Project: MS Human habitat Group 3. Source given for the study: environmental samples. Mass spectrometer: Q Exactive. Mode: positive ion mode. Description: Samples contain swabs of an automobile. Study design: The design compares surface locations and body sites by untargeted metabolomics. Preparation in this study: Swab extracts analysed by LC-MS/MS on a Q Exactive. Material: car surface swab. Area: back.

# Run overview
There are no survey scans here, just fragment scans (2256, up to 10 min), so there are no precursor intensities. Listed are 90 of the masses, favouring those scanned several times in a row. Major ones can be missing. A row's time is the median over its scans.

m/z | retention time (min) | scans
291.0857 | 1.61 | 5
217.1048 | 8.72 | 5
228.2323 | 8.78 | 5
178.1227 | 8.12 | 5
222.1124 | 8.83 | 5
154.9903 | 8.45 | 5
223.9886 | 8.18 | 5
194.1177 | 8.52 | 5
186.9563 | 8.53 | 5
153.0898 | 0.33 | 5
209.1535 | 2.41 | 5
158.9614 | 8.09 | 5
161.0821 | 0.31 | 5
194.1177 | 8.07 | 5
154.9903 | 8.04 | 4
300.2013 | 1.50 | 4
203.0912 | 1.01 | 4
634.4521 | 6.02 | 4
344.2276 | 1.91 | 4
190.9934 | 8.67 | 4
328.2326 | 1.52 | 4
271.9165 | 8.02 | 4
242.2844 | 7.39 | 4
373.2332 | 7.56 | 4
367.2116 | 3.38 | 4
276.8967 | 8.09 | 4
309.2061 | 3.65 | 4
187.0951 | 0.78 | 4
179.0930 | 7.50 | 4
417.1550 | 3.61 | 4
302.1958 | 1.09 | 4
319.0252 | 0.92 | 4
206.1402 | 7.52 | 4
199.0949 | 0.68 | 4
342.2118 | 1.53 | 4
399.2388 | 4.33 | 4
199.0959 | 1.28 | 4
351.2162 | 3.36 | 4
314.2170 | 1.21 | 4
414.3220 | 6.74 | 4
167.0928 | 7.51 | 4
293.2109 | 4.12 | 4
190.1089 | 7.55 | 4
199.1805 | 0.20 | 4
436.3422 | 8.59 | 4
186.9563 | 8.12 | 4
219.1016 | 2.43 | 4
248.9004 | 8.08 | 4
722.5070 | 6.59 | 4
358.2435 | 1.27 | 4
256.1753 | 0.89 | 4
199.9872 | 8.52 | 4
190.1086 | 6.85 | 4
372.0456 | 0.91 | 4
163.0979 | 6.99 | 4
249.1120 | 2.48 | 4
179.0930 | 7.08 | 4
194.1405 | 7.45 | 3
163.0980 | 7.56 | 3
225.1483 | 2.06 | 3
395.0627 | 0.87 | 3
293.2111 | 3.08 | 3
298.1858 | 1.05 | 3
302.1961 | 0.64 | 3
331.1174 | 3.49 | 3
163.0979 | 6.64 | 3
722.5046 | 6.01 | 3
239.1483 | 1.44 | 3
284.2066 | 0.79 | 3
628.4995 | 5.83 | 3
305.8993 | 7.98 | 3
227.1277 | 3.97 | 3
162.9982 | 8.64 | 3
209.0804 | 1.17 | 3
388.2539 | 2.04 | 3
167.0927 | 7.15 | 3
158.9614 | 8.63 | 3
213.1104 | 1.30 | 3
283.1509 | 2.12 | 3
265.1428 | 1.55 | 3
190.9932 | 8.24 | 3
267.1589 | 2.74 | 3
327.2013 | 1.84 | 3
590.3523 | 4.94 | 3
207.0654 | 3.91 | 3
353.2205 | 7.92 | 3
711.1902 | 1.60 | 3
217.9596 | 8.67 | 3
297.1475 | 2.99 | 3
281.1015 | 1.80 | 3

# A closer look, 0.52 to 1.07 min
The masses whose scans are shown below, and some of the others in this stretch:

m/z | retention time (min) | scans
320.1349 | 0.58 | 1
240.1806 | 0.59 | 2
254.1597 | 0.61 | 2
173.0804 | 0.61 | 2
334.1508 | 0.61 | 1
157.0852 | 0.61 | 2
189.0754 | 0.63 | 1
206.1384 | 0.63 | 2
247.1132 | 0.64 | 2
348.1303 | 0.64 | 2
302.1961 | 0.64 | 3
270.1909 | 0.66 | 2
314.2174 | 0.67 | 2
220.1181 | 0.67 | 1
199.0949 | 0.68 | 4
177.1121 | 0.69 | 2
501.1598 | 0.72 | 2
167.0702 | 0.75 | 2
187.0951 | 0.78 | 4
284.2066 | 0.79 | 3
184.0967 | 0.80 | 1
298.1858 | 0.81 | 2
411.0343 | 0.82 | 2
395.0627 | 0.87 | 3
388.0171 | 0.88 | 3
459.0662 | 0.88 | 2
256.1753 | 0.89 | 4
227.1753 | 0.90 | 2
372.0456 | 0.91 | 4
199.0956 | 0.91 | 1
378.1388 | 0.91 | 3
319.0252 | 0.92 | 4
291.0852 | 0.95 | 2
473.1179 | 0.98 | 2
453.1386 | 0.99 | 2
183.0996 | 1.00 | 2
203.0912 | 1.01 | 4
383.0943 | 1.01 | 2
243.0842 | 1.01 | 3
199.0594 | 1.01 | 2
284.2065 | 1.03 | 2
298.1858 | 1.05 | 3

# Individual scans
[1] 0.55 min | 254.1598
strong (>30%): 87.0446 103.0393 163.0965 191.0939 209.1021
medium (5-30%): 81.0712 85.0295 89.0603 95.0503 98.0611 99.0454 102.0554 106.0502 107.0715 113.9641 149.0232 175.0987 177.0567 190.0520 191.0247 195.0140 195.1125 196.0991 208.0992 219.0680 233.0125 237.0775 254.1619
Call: The ion is C10H24NO6+. Estimated probability 0.94.
Peaks: 85.0295 C4H5O2+; 87.0446 C4H7O2+; 89.0603 C4H9O2+; 103.0393 C4H7O3+; 163.0965 C7H15O4+ (C3H9NO2 lost); 209.1021 C8H17O6+ (C2H7N lost); 254.1619 C10H24NO6+ precursor

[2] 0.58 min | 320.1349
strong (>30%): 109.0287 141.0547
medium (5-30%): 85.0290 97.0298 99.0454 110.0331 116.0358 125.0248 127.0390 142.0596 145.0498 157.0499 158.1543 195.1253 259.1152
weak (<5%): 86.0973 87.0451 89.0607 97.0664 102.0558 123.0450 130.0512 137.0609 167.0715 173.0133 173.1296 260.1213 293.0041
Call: Ion C13H22NO8+, likely [M+NH4]+ of C13H18O8; structure open. Estimated probability 0.96.
Ranked candidates for C13H18O8 [M+NH4]+: Methoxybenzenediol + O-Hex, COc1cc(O)ccc1OC1OC(CO)C(O)C(O)C1O: 0.26; COc1cc(O)cc(OC2OC(CO)C(O)C(O)C2O)c1: 0.13; Tachioside, COc1cc(OC2OC(CO)C(O)C(O)C2O)ccc1O: 0.12; COc1ccc(O)c(OC2OC(CO)C(O)C(O)C2O)c1: 0.07; COc1c(O)cccc1OC1OC(CO)C(O)C(O)C1O: 0.06; not listed: 0.36
Peaks: 85.0290 C4H5O2+; 109.0287 C6H5O2+; 127.0390 C6H7O3+; 141.0547 C7H9O3+; 145.0498 C6H9O4+; 157.0499 C7H9O4+; 158.1543 C9H20NO+

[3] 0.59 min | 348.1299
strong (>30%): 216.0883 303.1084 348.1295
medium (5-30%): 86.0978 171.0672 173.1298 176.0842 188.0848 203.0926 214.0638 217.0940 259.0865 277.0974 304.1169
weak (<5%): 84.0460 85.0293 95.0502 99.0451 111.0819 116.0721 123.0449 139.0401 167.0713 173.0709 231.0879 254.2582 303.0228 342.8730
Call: [M+H]+ of C15H17N5O5: Kinetin Riboside, OCC1OC(n2cnc3c(NCc4ccco4)ncnc32)C(O)C1O, or an isomer much like it. Estimated probability 0.91.
Ranked candidates for C15H17N5O5 [M+H]+: Kinetin Riboside, OCC1OC(n2cnc3c(NCc4ccco4)ncnc32)C(O)C1O: 0.48; CC#Cc1nc(N)c2c(C(N)=O)cn(C3OC(CO)C(O)C3O)c2n1: 0.06; not listed: 0.46
Peaks: 85.0293 C4H5O2+; 99.0451 C5H7O2+; 167.0713 C9H11O3+; 171.0672 C9H7N4+; 176.0842 C11H12O2+•; 216.0883 C10H10N5O+; 231.0879 C11H11N4O2+; 259.0865 C15H9N5+•; 277.0974 C15H11N5O+•; 303.1084 C14H15N4O4+ (CH3NO lost); 304.1169 C14H16N4O4+•; 348.1295 C15H18N5O5+ precursor

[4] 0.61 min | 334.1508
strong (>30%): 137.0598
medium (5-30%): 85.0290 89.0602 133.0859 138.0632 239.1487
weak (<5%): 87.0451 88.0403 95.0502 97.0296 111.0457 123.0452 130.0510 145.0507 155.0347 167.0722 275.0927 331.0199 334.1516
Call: Ion C14H24NO8+, likely [M+NH4]+ of C14H20O8; structure open. Estimated probability 0.92.
Ranked candidates for C14H20O8 [M+NH4]+: vanilloloside, COc1cc(CO)ccc1OC1OC(CO)C(O)C(O)C1O: 0.12; not listed: 0.88
Peaks: 85.0290 C4H5O2+; 89.0602 C4H9O2+; 137.0598 C8H9O2+; 334.1516 C14H24NO8+ precursor

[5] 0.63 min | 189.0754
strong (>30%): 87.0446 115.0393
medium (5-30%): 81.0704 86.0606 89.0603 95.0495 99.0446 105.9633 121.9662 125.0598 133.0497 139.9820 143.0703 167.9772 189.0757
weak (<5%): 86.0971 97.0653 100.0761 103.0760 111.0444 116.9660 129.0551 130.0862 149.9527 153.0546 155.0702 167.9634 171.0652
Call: The ion is C8H13O5+. Estimated probability 0.99.
Peaks: 81.0704 C6H9+; 87.0446 C4H7O2+; 89.0603 C4H9O2+; 95.0495 C6H7O+ (C2H6O4 lost); 97.0653 C6H9O+ (C2H4O4 lost); 99.0446 C5H7O2+ (C3H6O3 lost); 111.0444 C6H7O2+ (C2H6O3 lost); 115.0393 C5H7O3+ (C3H6O2 lost); 125.0598 C7H9O2+ (CH2O2 + H2O lost); 129.0551 C6H9O3+ (C2H4O2 lost); 133.0497 C5H9O4+ (C3H4O lost); 143.0703 C7H11O3+ (CH2O2 lost); 171.0652 C8H11O4+ (H2O lost); 189.0757 C8H13O5+ precursor

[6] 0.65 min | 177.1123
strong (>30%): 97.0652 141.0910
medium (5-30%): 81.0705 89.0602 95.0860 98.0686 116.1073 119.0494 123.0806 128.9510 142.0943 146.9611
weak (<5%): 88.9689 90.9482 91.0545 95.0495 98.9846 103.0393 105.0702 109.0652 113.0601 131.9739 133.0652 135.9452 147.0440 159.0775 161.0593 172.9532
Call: Ion C8H17O4+, likely [M+H]+ of C8H16O4; structure open. Estimated probability 0.96.
Ranked candidates for C8H16O4 [M+H]+: CC(O)C1(O)CCC(O)OC1C (in silico): 0.18; 2,3-Dihydropyrenophorolic acid, CC(O)CCC(O)CCC(=O)O: 0.04; not listed: 0.78
Peaks: 81.0705 C6H9+; 89.0602 C4H9O2+ (C4H8O2 lost); 91.0545 C7H7+; 95.0860 C7H11+; 97.0652 C6H9O+; 103.0393 C4H7O3+ (C4H10O lost); 123.0806 C8H11O+ (3 H2O lost); 141.0910 C8H13O2+ (2 H2O lost)

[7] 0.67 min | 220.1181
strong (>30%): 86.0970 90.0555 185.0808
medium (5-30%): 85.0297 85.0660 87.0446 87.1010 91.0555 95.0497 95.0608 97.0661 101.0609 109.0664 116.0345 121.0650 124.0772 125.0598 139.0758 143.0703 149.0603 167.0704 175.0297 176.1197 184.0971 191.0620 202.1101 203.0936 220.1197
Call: Ion formula probably C9H18NO5+. Estimated probability 0.87.
Peaks: 86.0970 C5H12N+; 87.0446 C4H7O2+; 90.0555 C3H8NO2+; 95.0497 C6H7O+; 116.0345 C4H6NO3+; 121.0650 C8H9O+; 125.0598 C7H9O2+; 139.0758 C8H11O2+; 143.0703 C7H11O3+ (C2H7NO2 lost); 149.0603 C9H9O2+; 167.0704 C9H11O3+ (2 H2O + NH3 lost); 184.0971 C9H14NO3+ (2 H2O lost); 185.0808 C9H13O4+ (H2O + NH3 lost); 220.1197 C9H18NO5+ precursor

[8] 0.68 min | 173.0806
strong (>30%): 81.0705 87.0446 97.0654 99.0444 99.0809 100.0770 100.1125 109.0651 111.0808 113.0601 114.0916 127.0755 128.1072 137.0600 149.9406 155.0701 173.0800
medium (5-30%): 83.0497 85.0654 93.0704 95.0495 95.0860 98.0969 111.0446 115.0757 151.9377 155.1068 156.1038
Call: The ion is C8H13O4+. Estimated probability 1.00.
Peaks: 81.0705 C6H9+ (C2H4O4 lost); 83.0497 C5H7O+ (C3H6O3 lost); 85.0654 C5H9O+ (C3H4O3 lost); 87.0446 C4H7O2+ (C4H6O2 lost); 93.0704 C7H9+ (CH4O4 lost); 95.0495 C6H7O+ (C2H6O3 lost); 95.0860 C7H11+ (CH2O4 lost); 97.0654 C6H9O+ (C2H4O3 lost); 99.0444 C5H7O2+ (C3H6O2 lost); 99.0809 C6H11O+ (C2H2O3 lost); 109.0651 C7H9O+ (CH2O2 + H2O lost); 111.0446 C6H7O2+ (C2H6O2 lost); 111.0808 C7H11O+ (CH2O3 lost); 113.0601 C6H9O2+ (C2H4O2 lost); 115.0757 C6H11O2+ (C2H2O2 lost); 127.0755 C7H11O2+ (CH2O2 lost); 137.0600 C8H9O2+ (2 H2O lost); 155.0701 C8H11O3+ (H2O lost); 173.0800 C8H13O4+ precursor

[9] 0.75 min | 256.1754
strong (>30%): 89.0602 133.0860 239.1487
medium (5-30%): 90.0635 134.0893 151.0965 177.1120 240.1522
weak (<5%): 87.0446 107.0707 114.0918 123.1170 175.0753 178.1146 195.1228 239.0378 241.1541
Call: C10H22O6, seen as [M+NH4]+; assigned to pentaethylene glycol, OCCOCCOCCOCCOCCO. Estimated probability 0.91.
Ranked candidates for C10H22O6 [M+NH4]+: pentaethylene glycol, OCCOCCOCCOCCOCCO: 0.91; not listed: 0.09
Peaks: 89.0602 C4H9O2+; 151.0965 C6H15O4+; 195.1228 C8H19O5+ (C2H7NO lost); 239.1487 C10H23O6+ (NH3 lost)

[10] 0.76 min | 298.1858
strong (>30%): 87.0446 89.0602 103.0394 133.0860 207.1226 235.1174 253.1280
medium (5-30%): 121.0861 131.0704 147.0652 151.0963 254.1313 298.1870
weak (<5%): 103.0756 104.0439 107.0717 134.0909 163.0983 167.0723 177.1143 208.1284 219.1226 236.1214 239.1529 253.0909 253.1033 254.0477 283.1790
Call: Ion C12H28NO7+, likely [M+NH4]+ of C12H24O7; structure open. Estimated probability 0.97.
Ranked candidates for C12H24O7 [M+NH4]+: CCOC(=O)COCCOCCOCCOCCO: 0.48; not listed: 0.52
Peaks: 87.0446 C4H7O2+; 89.0602 C4H9O2+; 103.0394 C4H7O3+; 103.0756 C5H11O2+; 121.0861 C5H13O3+; 131.0704 C6H11O3+; 147.0652 C6H11O4+; 151.0963 C6H15O4+; 207.1226 C9H19O5+ (C3H9NO2 lost); 219.1226 C10H19O5+; 235.1174 C10H19O6+; 253.1280 C10H21O7+ (C2H7N lost); 298.1870 C12H28NO7+ precursor

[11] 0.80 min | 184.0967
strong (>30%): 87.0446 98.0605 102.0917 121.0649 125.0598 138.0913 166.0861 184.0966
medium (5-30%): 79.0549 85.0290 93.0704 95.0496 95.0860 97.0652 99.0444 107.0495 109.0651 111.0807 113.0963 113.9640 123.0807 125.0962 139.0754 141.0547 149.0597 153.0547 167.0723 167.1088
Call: The ion is C9H14NO3+. Estimated probability 1.00.
Peaks: 79.0549 C6H7+; 85.0290 C4H5O2+ (C5H9NO lost); 87.0446 C4H7O2+ (C5H7NO lost); 93.0704 C7H9+ (C2H5NO3 lost); 95.0496 C6H7O+ (C3H7NO2 lost); 95.0860 C7H11+ (C2H3NO3 lost); 97.0652 C6H9O+ (C3H5NO2 lost); 98.0605 C5H8NO+ (C4H6O2 lost); 99.0444 C5H7O2+ (C4H7NO lost); 102.0917 C5H12NO+ (C4H2O2 lost); 107.0495 C7H7O+ (C2H7NO2 lost); 109.0651 C7H9O+ (C2H5NO2 lost); 111.0807 C7H11O+ (C2H3NO2 lost); 113.0963 C7H13O+ (C2HNO2 lost); 121.0649 C8H9O+ (CH5NO2 lost); 123.0807 C8H11O+ (CH3NO2 lost); 125.0598 C7H9O2+ (C2H5NO lost); 125.0962 C8H13O+ (CHNO2 lost); 138.0913 C8H12NO+ (CH2O2 lost); 139.0754 C8H11O2+ (CH3NO lost); 141.0547 C7H9O3+ (C2H5N lost); 149.0597 C9H9O2+ (H2O + NH3 lost); 153.0547 C8H9O3+ (CH5N lost); 166.0861 C9H12NO2+ (H2O lost); 184.0966 C9H14NO3+ precursor

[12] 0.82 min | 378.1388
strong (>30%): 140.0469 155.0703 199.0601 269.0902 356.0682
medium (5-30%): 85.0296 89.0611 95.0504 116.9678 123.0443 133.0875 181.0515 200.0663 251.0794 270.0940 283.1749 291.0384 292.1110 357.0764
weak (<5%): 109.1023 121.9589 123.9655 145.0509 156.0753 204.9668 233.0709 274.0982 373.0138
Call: The ion is C15H24NO10+. Estimated probability 1.00.
Peaks: 109.1023 C8H13+; 123.0443 C7H7O2+; 140.0469 C7H8O3+•; 155.0703 C8H11O3+; 199.0601 C9H11O5+; 251.0794 C12H13NO5+•; 269.0902 C12H15NO6+•

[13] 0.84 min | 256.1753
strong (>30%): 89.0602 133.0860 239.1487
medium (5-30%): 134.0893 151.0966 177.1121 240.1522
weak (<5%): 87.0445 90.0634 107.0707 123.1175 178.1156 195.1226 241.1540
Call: C10H22O6, seen as [M+NH4]+; assigned to pentaethylene glycol, OCCOCCOCCOCCOCCO. Estimated probability 0.91. Likely class: Organooxygen compounds.
Ranked candidates for C10H22O6 [M+NH4]+: pentaethylene glycol, OCCOCCOCCOCCOCCO: 0.91; not listed: 0.09
Peaks: 89.0602 C4H9O2+; 151.0966 C6H15O4+; 195.1226 C8H19O5+ (C2H7NO lost); 239.1487 C10H23O6+ (NH3 lost)

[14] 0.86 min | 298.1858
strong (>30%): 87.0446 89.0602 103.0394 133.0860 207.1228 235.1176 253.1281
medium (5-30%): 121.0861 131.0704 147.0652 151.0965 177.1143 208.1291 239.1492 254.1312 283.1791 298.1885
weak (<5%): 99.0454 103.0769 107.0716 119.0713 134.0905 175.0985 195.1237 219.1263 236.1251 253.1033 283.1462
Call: Ion C12H28NO7+, likely [M+NH4]+ of C12H24O7; structure open. Estimated probability 0.97.
Ranked candidates for C12H24O7 [M+NH4]+: CCOC(=O)COCCOCCOCCOCCO: 0.48; not listed: 0.52
Peaks: 87.0446 C4H7O2+; 89.0602 C4H9O2+; 103.0394 C4H7O3+; 121.0861 C5H13O3+; 131.0704 C6H11O3+; 147.0652 C6H11O4+; 151.0965 C6H15O4+; 207.1228 C9H19O5+ (C3H9NO2 lost); 235.1176 C10H19O6+; 239.1492 C10H23O6+ (C2H5NO lost); 253.1281 C10H21O7+ (C2H7N lost); 298.1885 C12H28NO7+ precursor

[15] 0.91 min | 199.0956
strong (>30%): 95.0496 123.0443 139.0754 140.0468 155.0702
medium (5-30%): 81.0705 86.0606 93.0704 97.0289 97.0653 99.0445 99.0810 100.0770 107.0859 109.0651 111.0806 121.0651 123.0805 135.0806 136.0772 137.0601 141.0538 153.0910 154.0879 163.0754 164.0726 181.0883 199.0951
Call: Ion C10H15O4+, likely [M+H]+ of C10H14O4; structure open. Estimated probability 0.93.
Peaks: 81.0705 C6H9+; 93.0704 C7H9+; 95.0496 C6H7O+; 97.0289 C5H5O2+; 97.0653 C6H9O+; 99.0445 C5H7O2+; 99.0810 C6H11O+; 107.0859 C8H11+ (C2H4O4 lost); 109.0651 C7H9O+ (C3H6O3 lost); 111.0806 C7H11O+ (C3H4O3 lost); 121.0651 C8H9O+ (C2H6O3 lost); 123.0443 C7H7O2+ (C3H8O2 lost); 123.0805 C8H11O+ (C2H4O3 lost); 137.0601 C8H9O2+ (C2H6O2 lost); 139.0754 C8H11O2+ (C2H4O2 lost); 140.0468 C7H8O3+•; 153.0910 C9H13O2+ (CH2O2 lost); 155.0702 C8H11O3+ (C2H4O lost); 163.0754 C10H11O2+ (2 H2O lost); 199.0951 C10H15O4+ precursor

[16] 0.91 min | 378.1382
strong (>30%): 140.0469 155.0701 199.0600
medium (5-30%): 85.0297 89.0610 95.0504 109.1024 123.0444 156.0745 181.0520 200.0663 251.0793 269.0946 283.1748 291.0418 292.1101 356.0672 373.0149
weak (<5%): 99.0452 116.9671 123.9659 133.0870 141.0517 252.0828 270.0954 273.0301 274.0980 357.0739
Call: The ion is C15H24NO10+. Estimated probability 1.00.
Peaks: 123.0444 C7H7O2+; 140.0469 C7H8O3+•; 155.0701 C8H11O3+; 181.0520 C12H7NO+•; 199.0600 C9H11O5+; 251.0793 C12H13NO5+•

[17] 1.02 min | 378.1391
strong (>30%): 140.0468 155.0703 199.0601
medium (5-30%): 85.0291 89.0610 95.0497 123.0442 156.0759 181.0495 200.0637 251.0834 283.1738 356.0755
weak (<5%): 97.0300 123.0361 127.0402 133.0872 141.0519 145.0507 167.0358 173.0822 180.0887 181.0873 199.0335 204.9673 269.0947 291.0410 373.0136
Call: [M+NH4]+ of C15H20O10: Glucosyringic acid, COc1cc(C(=O)O)cc(OC)c1OC1OC(CO)C(O)C(O)C1O, or an isomer much like it. Estimated probability 0.93. Likely class: Tannins.
Ranked candidates for C15H20O10 [M+NH4]+: Glucosyringic acid, COc1cc(C(=O)O)cc(OC)c1OC1OC(CO)C(O)C(O)C1O: 0.40; Benzoic acid + 1O, 2MeO, O-Hex, COc1cc(C(=O)OC2OC(CO)C(O)C(O)C2O)cc(OC)c1O: 0.12; not listed: 0.48
Peaks: 85.0291 C4H5O2+; 95.0497 C6H7O+; 123.0442 C7H7O2+; 140.0468 C7H8O3+•; 155.0703 C8H11O3+; 181.0495 C9H9O4+; 199.0601 C9H11O5+

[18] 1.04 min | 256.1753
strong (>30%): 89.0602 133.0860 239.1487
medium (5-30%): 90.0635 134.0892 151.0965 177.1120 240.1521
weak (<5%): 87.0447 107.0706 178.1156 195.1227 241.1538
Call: C10H22O6, seen as [M+NH4]+; assigned to pentaethylene glycol, OCCOCCOCCOCCOCCO. Estimated probability 0.91.
Ranked candidates for C10H22O6 [M+NH4]+: pentaethylene glycol, OCCOCCOCCOCCOCCO: 0.91; not listed: 0.09
Peaks: 89.0602 C4H9O2+; 151.0965 C6H15O4+; 195.1227 C8H19O5+ (C2H7NO lost); 239.1487 C10H23O6+ (NH3 lost)

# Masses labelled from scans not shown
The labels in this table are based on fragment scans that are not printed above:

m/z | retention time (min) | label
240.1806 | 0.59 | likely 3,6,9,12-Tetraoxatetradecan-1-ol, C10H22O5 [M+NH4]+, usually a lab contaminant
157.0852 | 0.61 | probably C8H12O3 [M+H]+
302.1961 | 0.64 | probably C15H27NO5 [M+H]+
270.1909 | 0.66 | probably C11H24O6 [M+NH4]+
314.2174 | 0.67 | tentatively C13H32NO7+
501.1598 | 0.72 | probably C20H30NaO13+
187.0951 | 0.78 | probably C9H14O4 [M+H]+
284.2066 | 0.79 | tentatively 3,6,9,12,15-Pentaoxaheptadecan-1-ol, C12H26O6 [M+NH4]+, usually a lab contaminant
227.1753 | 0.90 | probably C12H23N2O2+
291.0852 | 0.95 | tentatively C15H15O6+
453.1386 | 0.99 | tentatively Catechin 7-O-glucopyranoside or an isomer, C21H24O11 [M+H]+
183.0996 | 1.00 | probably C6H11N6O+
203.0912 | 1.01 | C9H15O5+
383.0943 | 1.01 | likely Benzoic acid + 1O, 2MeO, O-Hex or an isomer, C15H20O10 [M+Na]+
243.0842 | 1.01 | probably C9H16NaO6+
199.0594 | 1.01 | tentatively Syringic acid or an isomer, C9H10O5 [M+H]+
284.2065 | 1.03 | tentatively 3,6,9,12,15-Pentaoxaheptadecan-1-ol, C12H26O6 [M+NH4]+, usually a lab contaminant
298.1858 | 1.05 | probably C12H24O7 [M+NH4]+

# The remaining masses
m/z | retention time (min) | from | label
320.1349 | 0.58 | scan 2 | probably C13H18O8 [M+NH4]+
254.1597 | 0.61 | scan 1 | C10H24NO6+
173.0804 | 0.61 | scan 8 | C8H13O4+
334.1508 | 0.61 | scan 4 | probably C14H20O8 [M+NH4]+
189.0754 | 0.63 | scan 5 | C8H13O5+
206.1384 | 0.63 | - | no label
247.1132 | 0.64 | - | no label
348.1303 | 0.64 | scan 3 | Kinetin Riboside or an isomer, C15H17N5O5 [M+H]+
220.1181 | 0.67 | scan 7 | tentatively C9H18NO5+
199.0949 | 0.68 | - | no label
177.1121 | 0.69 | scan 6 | probably C8H16O4 [M+H]+
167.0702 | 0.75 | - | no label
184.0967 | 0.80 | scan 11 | C9H14NO3+
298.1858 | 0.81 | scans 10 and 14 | probably C12H24O7 [M+NH4]+
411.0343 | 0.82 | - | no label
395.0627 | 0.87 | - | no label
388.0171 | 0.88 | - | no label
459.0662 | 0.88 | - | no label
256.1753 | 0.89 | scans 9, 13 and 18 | pentaethylene glycol, C10H22O6 [M+NH4]+, usually a lab contaminant
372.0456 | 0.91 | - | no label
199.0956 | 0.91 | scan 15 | probably C10H14O4 [M+H]+
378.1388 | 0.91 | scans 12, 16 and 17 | Glucosyringic acid or an isomer, C15H20O10 [M+NH4]+
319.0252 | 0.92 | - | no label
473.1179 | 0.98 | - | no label